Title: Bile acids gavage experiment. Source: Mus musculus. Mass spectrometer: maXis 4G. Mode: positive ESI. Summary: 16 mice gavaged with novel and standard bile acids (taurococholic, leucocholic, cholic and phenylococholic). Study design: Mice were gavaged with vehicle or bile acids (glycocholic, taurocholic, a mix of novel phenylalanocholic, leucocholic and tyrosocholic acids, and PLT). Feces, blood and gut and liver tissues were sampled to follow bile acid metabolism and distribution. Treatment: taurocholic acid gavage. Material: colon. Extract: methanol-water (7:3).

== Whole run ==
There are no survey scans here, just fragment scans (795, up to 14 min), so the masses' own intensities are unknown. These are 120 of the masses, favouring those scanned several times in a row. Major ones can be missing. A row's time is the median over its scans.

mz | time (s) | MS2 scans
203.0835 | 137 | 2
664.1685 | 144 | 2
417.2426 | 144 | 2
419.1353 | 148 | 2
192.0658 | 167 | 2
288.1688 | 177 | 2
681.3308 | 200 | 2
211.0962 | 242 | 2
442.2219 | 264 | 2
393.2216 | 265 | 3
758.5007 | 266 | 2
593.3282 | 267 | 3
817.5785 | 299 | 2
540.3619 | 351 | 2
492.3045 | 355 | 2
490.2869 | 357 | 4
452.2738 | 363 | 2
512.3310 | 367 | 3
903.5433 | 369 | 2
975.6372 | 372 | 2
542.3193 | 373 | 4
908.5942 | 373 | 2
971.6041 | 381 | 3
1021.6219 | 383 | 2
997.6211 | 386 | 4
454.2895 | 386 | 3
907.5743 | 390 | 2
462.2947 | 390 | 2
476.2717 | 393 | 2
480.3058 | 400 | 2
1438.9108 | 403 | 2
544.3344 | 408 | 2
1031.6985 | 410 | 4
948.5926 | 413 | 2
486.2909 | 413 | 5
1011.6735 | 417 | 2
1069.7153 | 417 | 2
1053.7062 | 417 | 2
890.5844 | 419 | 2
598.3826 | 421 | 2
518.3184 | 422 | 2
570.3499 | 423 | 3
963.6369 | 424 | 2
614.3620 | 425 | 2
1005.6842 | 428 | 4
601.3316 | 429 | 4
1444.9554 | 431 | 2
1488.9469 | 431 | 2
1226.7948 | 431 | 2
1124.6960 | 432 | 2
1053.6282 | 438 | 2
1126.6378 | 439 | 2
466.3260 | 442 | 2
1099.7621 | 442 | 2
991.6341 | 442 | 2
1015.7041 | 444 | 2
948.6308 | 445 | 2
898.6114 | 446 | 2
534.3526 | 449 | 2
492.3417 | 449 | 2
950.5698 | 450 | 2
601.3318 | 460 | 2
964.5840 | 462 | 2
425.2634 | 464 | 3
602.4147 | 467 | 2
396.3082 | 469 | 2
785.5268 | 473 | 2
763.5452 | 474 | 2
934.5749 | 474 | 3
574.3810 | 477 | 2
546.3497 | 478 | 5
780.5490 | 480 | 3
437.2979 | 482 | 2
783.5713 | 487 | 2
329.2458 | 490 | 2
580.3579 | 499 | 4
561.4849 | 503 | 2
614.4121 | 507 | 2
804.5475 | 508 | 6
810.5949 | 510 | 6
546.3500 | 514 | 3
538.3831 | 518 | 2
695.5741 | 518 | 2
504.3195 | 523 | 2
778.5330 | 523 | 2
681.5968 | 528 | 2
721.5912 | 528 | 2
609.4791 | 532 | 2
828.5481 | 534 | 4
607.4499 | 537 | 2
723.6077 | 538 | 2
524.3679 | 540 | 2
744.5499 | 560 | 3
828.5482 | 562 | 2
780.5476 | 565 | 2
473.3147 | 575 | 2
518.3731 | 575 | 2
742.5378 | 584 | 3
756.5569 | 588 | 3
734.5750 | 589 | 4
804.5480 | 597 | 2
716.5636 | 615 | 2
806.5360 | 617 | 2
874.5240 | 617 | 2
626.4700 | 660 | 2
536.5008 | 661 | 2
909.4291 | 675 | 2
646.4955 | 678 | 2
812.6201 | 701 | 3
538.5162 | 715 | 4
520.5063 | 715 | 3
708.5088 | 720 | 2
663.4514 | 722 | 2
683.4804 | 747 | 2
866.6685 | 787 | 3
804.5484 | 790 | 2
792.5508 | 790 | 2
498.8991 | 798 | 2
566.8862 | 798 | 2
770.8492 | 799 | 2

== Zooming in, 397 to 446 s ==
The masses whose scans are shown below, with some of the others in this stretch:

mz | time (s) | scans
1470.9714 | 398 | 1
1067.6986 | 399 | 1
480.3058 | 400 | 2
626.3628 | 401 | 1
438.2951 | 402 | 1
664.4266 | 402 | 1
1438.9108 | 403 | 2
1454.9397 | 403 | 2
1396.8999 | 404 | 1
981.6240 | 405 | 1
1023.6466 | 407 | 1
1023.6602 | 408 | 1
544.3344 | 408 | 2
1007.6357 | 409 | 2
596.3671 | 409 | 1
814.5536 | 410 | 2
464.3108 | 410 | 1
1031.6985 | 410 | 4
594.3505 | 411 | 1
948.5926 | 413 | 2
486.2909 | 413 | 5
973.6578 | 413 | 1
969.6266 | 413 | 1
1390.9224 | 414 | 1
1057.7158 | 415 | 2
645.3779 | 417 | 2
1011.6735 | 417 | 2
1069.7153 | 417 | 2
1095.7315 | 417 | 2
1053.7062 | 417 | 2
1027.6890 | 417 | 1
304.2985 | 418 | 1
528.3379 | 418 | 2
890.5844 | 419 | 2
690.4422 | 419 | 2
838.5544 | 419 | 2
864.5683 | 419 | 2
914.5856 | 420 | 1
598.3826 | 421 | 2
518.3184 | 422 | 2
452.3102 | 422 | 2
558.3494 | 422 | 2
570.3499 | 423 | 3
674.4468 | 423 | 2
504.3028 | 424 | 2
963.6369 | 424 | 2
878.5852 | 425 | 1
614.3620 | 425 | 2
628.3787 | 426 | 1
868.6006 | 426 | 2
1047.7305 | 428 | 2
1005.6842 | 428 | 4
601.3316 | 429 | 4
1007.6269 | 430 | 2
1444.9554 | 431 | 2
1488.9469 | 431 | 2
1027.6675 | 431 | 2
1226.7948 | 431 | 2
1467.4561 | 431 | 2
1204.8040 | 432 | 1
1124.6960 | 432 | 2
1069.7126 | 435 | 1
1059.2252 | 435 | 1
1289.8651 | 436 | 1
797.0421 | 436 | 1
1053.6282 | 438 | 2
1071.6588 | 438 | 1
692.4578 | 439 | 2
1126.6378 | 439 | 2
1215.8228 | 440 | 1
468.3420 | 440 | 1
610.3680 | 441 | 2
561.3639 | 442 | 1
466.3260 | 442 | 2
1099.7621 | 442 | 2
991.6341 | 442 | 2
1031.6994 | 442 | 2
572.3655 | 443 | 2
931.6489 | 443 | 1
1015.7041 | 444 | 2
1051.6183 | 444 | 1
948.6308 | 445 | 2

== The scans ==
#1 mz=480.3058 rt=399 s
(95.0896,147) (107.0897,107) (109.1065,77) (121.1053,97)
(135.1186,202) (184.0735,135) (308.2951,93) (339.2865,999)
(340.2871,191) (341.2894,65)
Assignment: The ion is C23H47NO7P+. This scan alone may not settle the call.

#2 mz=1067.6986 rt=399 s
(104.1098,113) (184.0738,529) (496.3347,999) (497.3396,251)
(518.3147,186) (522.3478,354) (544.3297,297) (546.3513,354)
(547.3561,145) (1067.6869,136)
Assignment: A weak lead: LPC 19:2, C27H52NO7P, [2M+H]+. This ion alone may not settle the call.
Annotated peaks:
184.0738: C5H15NO4P+

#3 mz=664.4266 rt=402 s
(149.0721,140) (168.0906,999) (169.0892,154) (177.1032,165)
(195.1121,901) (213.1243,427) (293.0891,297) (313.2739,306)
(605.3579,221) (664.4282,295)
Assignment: Precursor loses C3H9N to 605.3579.

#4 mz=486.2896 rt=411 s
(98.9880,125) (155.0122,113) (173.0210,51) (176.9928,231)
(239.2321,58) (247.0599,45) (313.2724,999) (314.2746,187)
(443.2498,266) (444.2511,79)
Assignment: A weak lead: LPE O-18:2, C23H46NO6P, [M+Na]+.
Annotated peaks:
313.2724: C19H37O3+
176.9928: C3H7NaO5P+

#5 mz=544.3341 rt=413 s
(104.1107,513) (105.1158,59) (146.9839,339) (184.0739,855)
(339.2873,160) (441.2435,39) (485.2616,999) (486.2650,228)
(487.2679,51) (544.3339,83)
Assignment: C26H52NNaO7P+; most likely C26H52NO7P as [M+Na]+. No structure assigned.
Annotated peaks:
544.3339: precursor
485.2616: C23H43NaO7P+
339.2873: C19H40NaO3+
146.9839: C4H4O4P+

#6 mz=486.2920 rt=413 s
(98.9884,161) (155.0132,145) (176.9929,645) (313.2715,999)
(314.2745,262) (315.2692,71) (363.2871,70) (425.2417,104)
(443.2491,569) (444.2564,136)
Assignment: Best ion formula, uncertain: C23H46NNaO6P+.

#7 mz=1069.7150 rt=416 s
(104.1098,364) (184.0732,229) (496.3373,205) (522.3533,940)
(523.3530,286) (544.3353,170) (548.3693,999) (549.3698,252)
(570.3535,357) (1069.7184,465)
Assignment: Best ion formula, uncertain: C52H108N2NaO14P2+. This scan alone may not settle the call. Much of the strong signal is not assigned to this ion.

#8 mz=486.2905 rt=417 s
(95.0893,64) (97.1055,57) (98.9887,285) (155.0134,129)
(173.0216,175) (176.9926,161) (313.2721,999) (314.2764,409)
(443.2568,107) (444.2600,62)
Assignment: The ion is C23H46NNaO6P+. This scan alone may not settle the call.

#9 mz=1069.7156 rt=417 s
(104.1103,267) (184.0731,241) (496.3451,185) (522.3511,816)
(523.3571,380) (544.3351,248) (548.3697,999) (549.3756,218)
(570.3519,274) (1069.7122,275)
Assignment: Best ion formula, uncertain: C52H108N2NaO14P2+. This scan alone may not settle the call. Much of the strong signal is not assigned to this ion.

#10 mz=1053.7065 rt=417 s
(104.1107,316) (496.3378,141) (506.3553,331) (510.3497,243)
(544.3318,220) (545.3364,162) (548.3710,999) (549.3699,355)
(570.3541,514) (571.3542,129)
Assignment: Best ion formula, uncertain: C53H97N8O13+. This scan alone may not settle the call. Much of the strong signal is not assigned to this ion.

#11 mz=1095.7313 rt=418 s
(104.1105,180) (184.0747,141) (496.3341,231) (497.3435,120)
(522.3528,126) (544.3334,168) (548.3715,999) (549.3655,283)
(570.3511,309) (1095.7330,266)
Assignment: The ion is C56H109N2O14P2+. This ion alone may not settle the call. Much of the strong signal is not assigned to this ion.

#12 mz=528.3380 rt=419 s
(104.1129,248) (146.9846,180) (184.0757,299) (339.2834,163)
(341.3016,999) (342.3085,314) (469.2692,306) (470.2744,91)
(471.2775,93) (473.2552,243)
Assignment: Best ion formula, uncertain: C26H52NNaO6P+. This scan alone may not settle the call.

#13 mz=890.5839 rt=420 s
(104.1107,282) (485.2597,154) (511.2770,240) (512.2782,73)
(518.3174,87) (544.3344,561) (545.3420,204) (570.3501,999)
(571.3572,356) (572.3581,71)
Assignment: Best ion formula, uncertain: C50H85NO10P+.
Annotated peaks:
571.3572: C34H52O5P+
545.3420: C32H50O5P+

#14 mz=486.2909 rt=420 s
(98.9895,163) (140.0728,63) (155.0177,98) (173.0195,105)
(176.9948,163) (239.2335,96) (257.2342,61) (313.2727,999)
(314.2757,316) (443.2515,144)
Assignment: A weak lead: LPE O-18:2, C23H46NO6P, [M+Na]+.
Annotated peaks:
443.2515: C21H41NaO6P+
313.2727: C19H37O3+

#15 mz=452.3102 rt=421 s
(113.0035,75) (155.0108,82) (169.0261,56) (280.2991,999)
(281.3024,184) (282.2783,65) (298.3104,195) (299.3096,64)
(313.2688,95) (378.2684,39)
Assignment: A weak lead: LPE O-17:1, C22H46NO6P, [M+H]+.
Annotated peaks:
298.3104: C19H40NO+
282.2783: C18H36NO+
280.2991: C19H38N+
169.0261: C4H10O5P+
155.0108: C3H8O5P+

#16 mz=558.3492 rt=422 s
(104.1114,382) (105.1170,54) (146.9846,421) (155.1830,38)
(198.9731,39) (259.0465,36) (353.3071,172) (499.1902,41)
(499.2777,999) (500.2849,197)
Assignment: Probably LPC 19:1, C27H54NO7P, as [M+Na]+.
Annotated peaks:
499.2777: C24H45NaO7P+
146.9846: C4H4O4P+

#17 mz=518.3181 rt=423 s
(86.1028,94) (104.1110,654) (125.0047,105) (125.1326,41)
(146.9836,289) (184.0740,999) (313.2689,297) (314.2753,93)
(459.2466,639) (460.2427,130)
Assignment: The ion is C24H50NNaO7P+. Class: Glycerophospholipids.
Annotated peaks:
460.2427: C20H40NNaO7P+
459.2466: C21H41NaO7P+
146.9836: C4H4O4P+
125.1326: C9H17+

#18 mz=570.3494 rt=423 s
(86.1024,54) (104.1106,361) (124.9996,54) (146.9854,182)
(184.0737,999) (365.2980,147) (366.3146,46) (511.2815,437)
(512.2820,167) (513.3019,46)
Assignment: The ion is C28H54NNaO7P+. Class: Glycerophospholipids.
Annotated peaks:
511.2815: C25H45NaO7P+

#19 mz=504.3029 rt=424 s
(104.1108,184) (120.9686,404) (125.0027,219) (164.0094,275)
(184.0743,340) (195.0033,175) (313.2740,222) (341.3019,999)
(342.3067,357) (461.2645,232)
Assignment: The ion is C23H48NNaO7P+. Class: Glycerophospholipids.
Annotated peaks:
461.2645: C21H43NaO7P+
313.2740: C19H37O3+
195.0033: C3H9NaO6P+
184.0743: C5H15NO4P+
164.0094: C2H8NNaO4P+
120.9686: C2H2O4P+

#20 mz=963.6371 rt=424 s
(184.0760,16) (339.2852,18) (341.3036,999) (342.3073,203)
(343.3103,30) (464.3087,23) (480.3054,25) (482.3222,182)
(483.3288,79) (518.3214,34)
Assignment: Best ion formula, uncertain: C46H97N2O14P2+.
Annotated peaks:
341.3036: C21H41O3+

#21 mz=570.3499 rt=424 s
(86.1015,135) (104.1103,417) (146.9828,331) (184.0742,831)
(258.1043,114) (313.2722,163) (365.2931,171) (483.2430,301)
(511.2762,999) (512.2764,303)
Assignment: Best ion formula, uncertain: C28H54NNaO7P+.

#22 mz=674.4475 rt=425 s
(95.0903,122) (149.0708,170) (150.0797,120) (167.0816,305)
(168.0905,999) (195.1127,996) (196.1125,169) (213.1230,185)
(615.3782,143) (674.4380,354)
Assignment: Precursor loses C3H9N to 615.3782. Low-mass fragments fit 167.0816 C8H11N2O2+.

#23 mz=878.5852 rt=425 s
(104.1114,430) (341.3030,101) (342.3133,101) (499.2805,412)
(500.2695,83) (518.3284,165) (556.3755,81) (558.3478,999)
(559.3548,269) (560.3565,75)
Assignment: Best ion formula, uncertain: C47H86NNaO10P+. This ion alone may not settle the call.

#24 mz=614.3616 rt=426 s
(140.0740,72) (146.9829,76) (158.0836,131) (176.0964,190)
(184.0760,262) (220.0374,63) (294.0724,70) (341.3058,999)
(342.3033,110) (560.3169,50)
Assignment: Best ion formula, uncertain: C28H57NO11P+. This ion alone may not settle the call.
Annotated peaks:
560.3169: C24H51NO11P+
341.3058: C21H41O3+
294.0724: C10H17NO7P+
220.0374: C7H11NO5P+
184.0760: C12H10NO+

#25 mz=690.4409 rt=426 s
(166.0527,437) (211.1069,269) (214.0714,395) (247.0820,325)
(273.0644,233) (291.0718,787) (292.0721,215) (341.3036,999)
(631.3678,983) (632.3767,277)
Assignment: No annotation.

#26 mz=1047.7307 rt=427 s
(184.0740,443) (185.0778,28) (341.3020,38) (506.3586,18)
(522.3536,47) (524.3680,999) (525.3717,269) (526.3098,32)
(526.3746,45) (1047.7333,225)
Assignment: Best ion formula, uncertain: C52H109N2O14P2+. Much of the strong signal is not assigned to this ion.

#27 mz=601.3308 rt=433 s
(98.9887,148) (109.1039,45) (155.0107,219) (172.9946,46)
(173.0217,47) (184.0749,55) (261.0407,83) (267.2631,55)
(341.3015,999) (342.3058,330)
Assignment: Best ion formula, uncertain: C27H54O12P+. This scan alone may not settle the call.

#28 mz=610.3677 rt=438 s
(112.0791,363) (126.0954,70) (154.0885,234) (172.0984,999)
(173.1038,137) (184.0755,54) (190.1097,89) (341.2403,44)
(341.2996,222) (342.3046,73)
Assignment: The ion is C29H57NO10P+. This scan alone may not settle the call.

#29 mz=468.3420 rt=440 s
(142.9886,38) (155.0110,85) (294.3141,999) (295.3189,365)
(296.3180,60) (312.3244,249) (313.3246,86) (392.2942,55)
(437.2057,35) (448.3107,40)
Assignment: A weak lead: LPE O-18:0, C23H50NO6P, [M+H]+. This scan alone may not settle the call.
Annotated peaks:
392.2942: C20H43NO4P+
294.3141: C20H40N+
155.0110: C3H8O5P+

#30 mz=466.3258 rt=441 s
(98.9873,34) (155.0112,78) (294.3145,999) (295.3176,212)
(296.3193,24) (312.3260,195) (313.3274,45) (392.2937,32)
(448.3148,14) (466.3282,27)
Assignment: The ion is C23H49NO6P+. Class: Glycerophospholipids.
Annotated peaks:
466.3282: precursor
312.3260: C20H42NO+
294.3145: C20H40N+
155.0112: C3H8O5P+

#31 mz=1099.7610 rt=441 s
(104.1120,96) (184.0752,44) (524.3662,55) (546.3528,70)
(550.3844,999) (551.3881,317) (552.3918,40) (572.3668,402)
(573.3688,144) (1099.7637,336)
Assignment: The ion is C56H113N2O14P2+. This ion alone may not settle the call. Much of the strong signal is not assigned to this ion.

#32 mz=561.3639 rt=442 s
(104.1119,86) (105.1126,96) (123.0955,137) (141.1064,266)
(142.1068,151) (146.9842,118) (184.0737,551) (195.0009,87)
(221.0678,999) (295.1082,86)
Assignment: A weak lead: LPC 20:4, C28H50NO7P, [M+NH4]+.
Annotated peaks:
221.0678: C7H14N2O4P+
184.0737: C5H15NO4P+
146.9842: C4H4O4P+

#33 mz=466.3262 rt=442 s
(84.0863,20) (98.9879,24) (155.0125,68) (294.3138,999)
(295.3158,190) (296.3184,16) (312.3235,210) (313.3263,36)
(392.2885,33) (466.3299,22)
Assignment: The ion is C23H49NO6P+. This scan alone may not settle the call.

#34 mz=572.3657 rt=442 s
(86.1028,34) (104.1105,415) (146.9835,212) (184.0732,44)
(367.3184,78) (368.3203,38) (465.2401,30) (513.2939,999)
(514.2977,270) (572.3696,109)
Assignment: Probably LPC 20:1, C28H56NO7P, as [M+Na]+. This scan alone may not settle the call.
Annotated peaks:
572.3696: precursor
513.2939: C25H47NaO7P+
367.3184: C21H44NaO3+
146.9835: C4H4O4P+

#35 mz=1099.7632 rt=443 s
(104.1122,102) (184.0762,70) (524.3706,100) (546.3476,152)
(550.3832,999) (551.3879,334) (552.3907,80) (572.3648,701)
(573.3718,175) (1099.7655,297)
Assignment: Comes out with scan 34, and the two masses fit one molecule, C28H56NO7P, as [M+Na]+ there and [2M+H]+ here. So this ion is probably C56H113N2O14P2+.

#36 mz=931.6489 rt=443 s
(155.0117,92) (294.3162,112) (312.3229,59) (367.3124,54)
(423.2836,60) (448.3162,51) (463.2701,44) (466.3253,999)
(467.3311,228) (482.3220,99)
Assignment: Best ion formula, uncertain: C46H97N2O12P2+.
Annotated peaks:
423.2836: C23H39N2O5+
294.3162: C20H40N+

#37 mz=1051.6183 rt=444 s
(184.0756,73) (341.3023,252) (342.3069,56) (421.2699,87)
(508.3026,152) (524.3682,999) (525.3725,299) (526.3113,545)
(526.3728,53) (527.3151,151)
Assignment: Best ion formula, uncertain: C48H97N2O18P2+. Much of the strong signal is not assigned to this ion.

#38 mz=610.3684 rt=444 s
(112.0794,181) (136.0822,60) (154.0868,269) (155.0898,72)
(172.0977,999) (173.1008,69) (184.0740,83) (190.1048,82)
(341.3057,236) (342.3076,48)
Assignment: C29H57NO10P+; most likely C29H56NO10P as [M+H]+. No structure assigned. Class: Glycerophospholipids.
Annotated peaks:
341.3057: C21H41O3+
184.0740: C5H15NO4P+
172.0977: C8H14NO3+
154.0868: C8H12NO2+
Ranked candidates for C29H56NO10P [M+H]+:
CCCCCCCCCCCCCCCCCC(=O)OCC(O)COP(=O)(O)OCC(NC(=O)CCCC)C(=O)O, p=24%
CCCCCCCCCCCCCCCCCC(=O)OCC(O)COP(=O)(O)OCCNC(=O)CCCCC(=O)O (in silico), p=3%
something else, p=73%

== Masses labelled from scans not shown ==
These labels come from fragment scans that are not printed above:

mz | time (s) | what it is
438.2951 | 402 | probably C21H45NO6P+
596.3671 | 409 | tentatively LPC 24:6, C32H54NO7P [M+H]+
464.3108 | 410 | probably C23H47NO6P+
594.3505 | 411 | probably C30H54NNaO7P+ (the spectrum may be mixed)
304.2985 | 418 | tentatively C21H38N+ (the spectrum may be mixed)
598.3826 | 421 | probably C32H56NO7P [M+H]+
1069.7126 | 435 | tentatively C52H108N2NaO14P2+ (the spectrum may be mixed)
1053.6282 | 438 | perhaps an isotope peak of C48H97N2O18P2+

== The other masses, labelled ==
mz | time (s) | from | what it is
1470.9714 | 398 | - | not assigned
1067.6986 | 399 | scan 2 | tentatively LPC 19:2, C27H52NO7P [2M+H]+
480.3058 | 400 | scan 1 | probably C23H47NO7P+
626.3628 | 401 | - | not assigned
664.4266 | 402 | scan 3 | not assigned
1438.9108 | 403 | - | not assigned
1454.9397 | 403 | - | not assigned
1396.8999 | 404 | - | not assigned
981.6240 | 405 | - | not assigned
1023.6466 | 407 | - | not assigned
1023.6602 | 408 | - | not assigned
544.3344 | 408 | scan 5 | probably C26H52NO7P [M+Na]+
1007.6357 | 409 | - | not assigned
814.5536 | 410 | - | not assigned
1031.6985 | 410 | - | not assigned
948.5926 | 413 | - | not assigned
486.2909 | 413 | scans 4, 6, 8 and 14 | tentatively LPE O-18:2, C23H46NO6P [M+Na]+
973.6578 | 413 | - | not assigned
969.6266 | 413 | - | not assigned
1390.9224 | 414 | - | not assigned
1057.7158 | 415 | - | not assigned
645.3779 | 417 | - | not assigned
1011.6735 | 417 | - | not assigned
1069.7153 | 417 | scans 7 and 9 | tentatively C52H108N2NaO14P2+ (the spectrum may be mixed)
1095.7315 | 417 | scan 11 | probably C56H109N2O14P2+ (the spectrum may be mixed)
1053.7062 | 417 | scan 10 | tentatively C53H97N8O13+ (the spectrum may be mixed)
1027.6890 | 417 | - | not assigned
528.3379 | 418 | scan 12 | tentatively C26H52NNaO6P+
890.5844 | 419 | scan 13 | tentatively C50H85NO10P+
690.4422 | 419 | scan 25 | not assigned
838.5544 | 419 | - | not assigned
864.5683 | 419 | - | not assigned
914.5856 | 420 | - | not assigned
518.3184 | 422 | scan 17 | C24H50NNaO7P+
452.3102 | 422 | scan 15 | tentatively LPE O-17:1, C22H46NO6P [M+H]+
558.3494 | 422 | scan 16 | likely LPC 19:1, C27H54NO7P [M+Na]+
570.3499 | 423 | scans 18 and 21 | C28H54NNaO7P+
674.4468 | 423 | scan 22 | not assigned
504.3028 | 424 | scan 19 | C23H48NNaO7P+
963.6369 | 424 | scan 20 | tentatively C46H97N2O14P2+
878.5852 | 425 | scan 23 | tentatively C47H86NNaO10P+
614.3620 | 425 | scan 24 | tentatively C28H57NO11P+
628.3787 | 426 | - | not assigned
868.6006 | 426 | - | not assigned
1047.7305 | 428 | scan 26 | tentatively C52H109N2O14P2+ (the spectrum may be mixed)
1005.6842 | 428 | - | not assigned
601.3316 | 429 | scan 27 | tentatively C27H54O12P+
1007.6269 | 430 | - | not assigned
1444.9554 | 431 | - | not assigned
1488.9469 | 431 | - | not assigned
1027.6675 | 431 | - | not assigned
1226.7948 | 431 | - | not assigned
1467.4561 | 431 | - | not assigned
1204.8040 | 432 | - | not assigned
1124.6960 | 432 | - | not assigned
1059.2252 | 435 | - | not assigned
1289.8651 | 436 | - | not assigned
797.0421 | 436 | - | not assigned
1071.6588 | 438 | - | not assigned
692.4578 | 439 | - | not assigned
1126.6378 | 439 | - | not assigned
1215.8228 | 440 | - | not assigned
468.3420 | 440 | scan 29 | tentatively LPE O-18:0, C23H50NO6P [M+H]+
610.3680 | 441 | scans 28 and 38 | probably C29H56NO10P [M+H]+
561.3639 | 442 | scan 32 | tentatively LPC 20:4, C28H50NO7P [M+NH4]+
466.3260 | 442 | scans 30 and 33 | C23H49NO6P+
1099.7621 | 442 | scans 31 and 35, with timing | probably [2M+H]+ of the molecule that gives 572.3655 (likely LPC 20:1)
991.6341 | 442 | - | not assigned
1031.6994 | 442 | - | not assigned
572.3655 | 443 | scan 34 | likely LPC 20:1, C28H56NO7P [M+Na]+
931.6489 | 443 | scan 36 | tentatively C46H97N2O12P2+
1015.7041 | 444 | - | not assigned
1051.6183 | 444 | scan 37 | tentatively C48H97N2O18P2+ (the spectrum may be mixed)
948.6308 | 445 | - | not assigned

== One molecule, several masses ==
- At 443 s, 2 masses probably come from one molecule, likely LPC 20:1 (C28H56NO7P): 572.3655 [M+Na]+ and 1099.7621 [2M+H]+.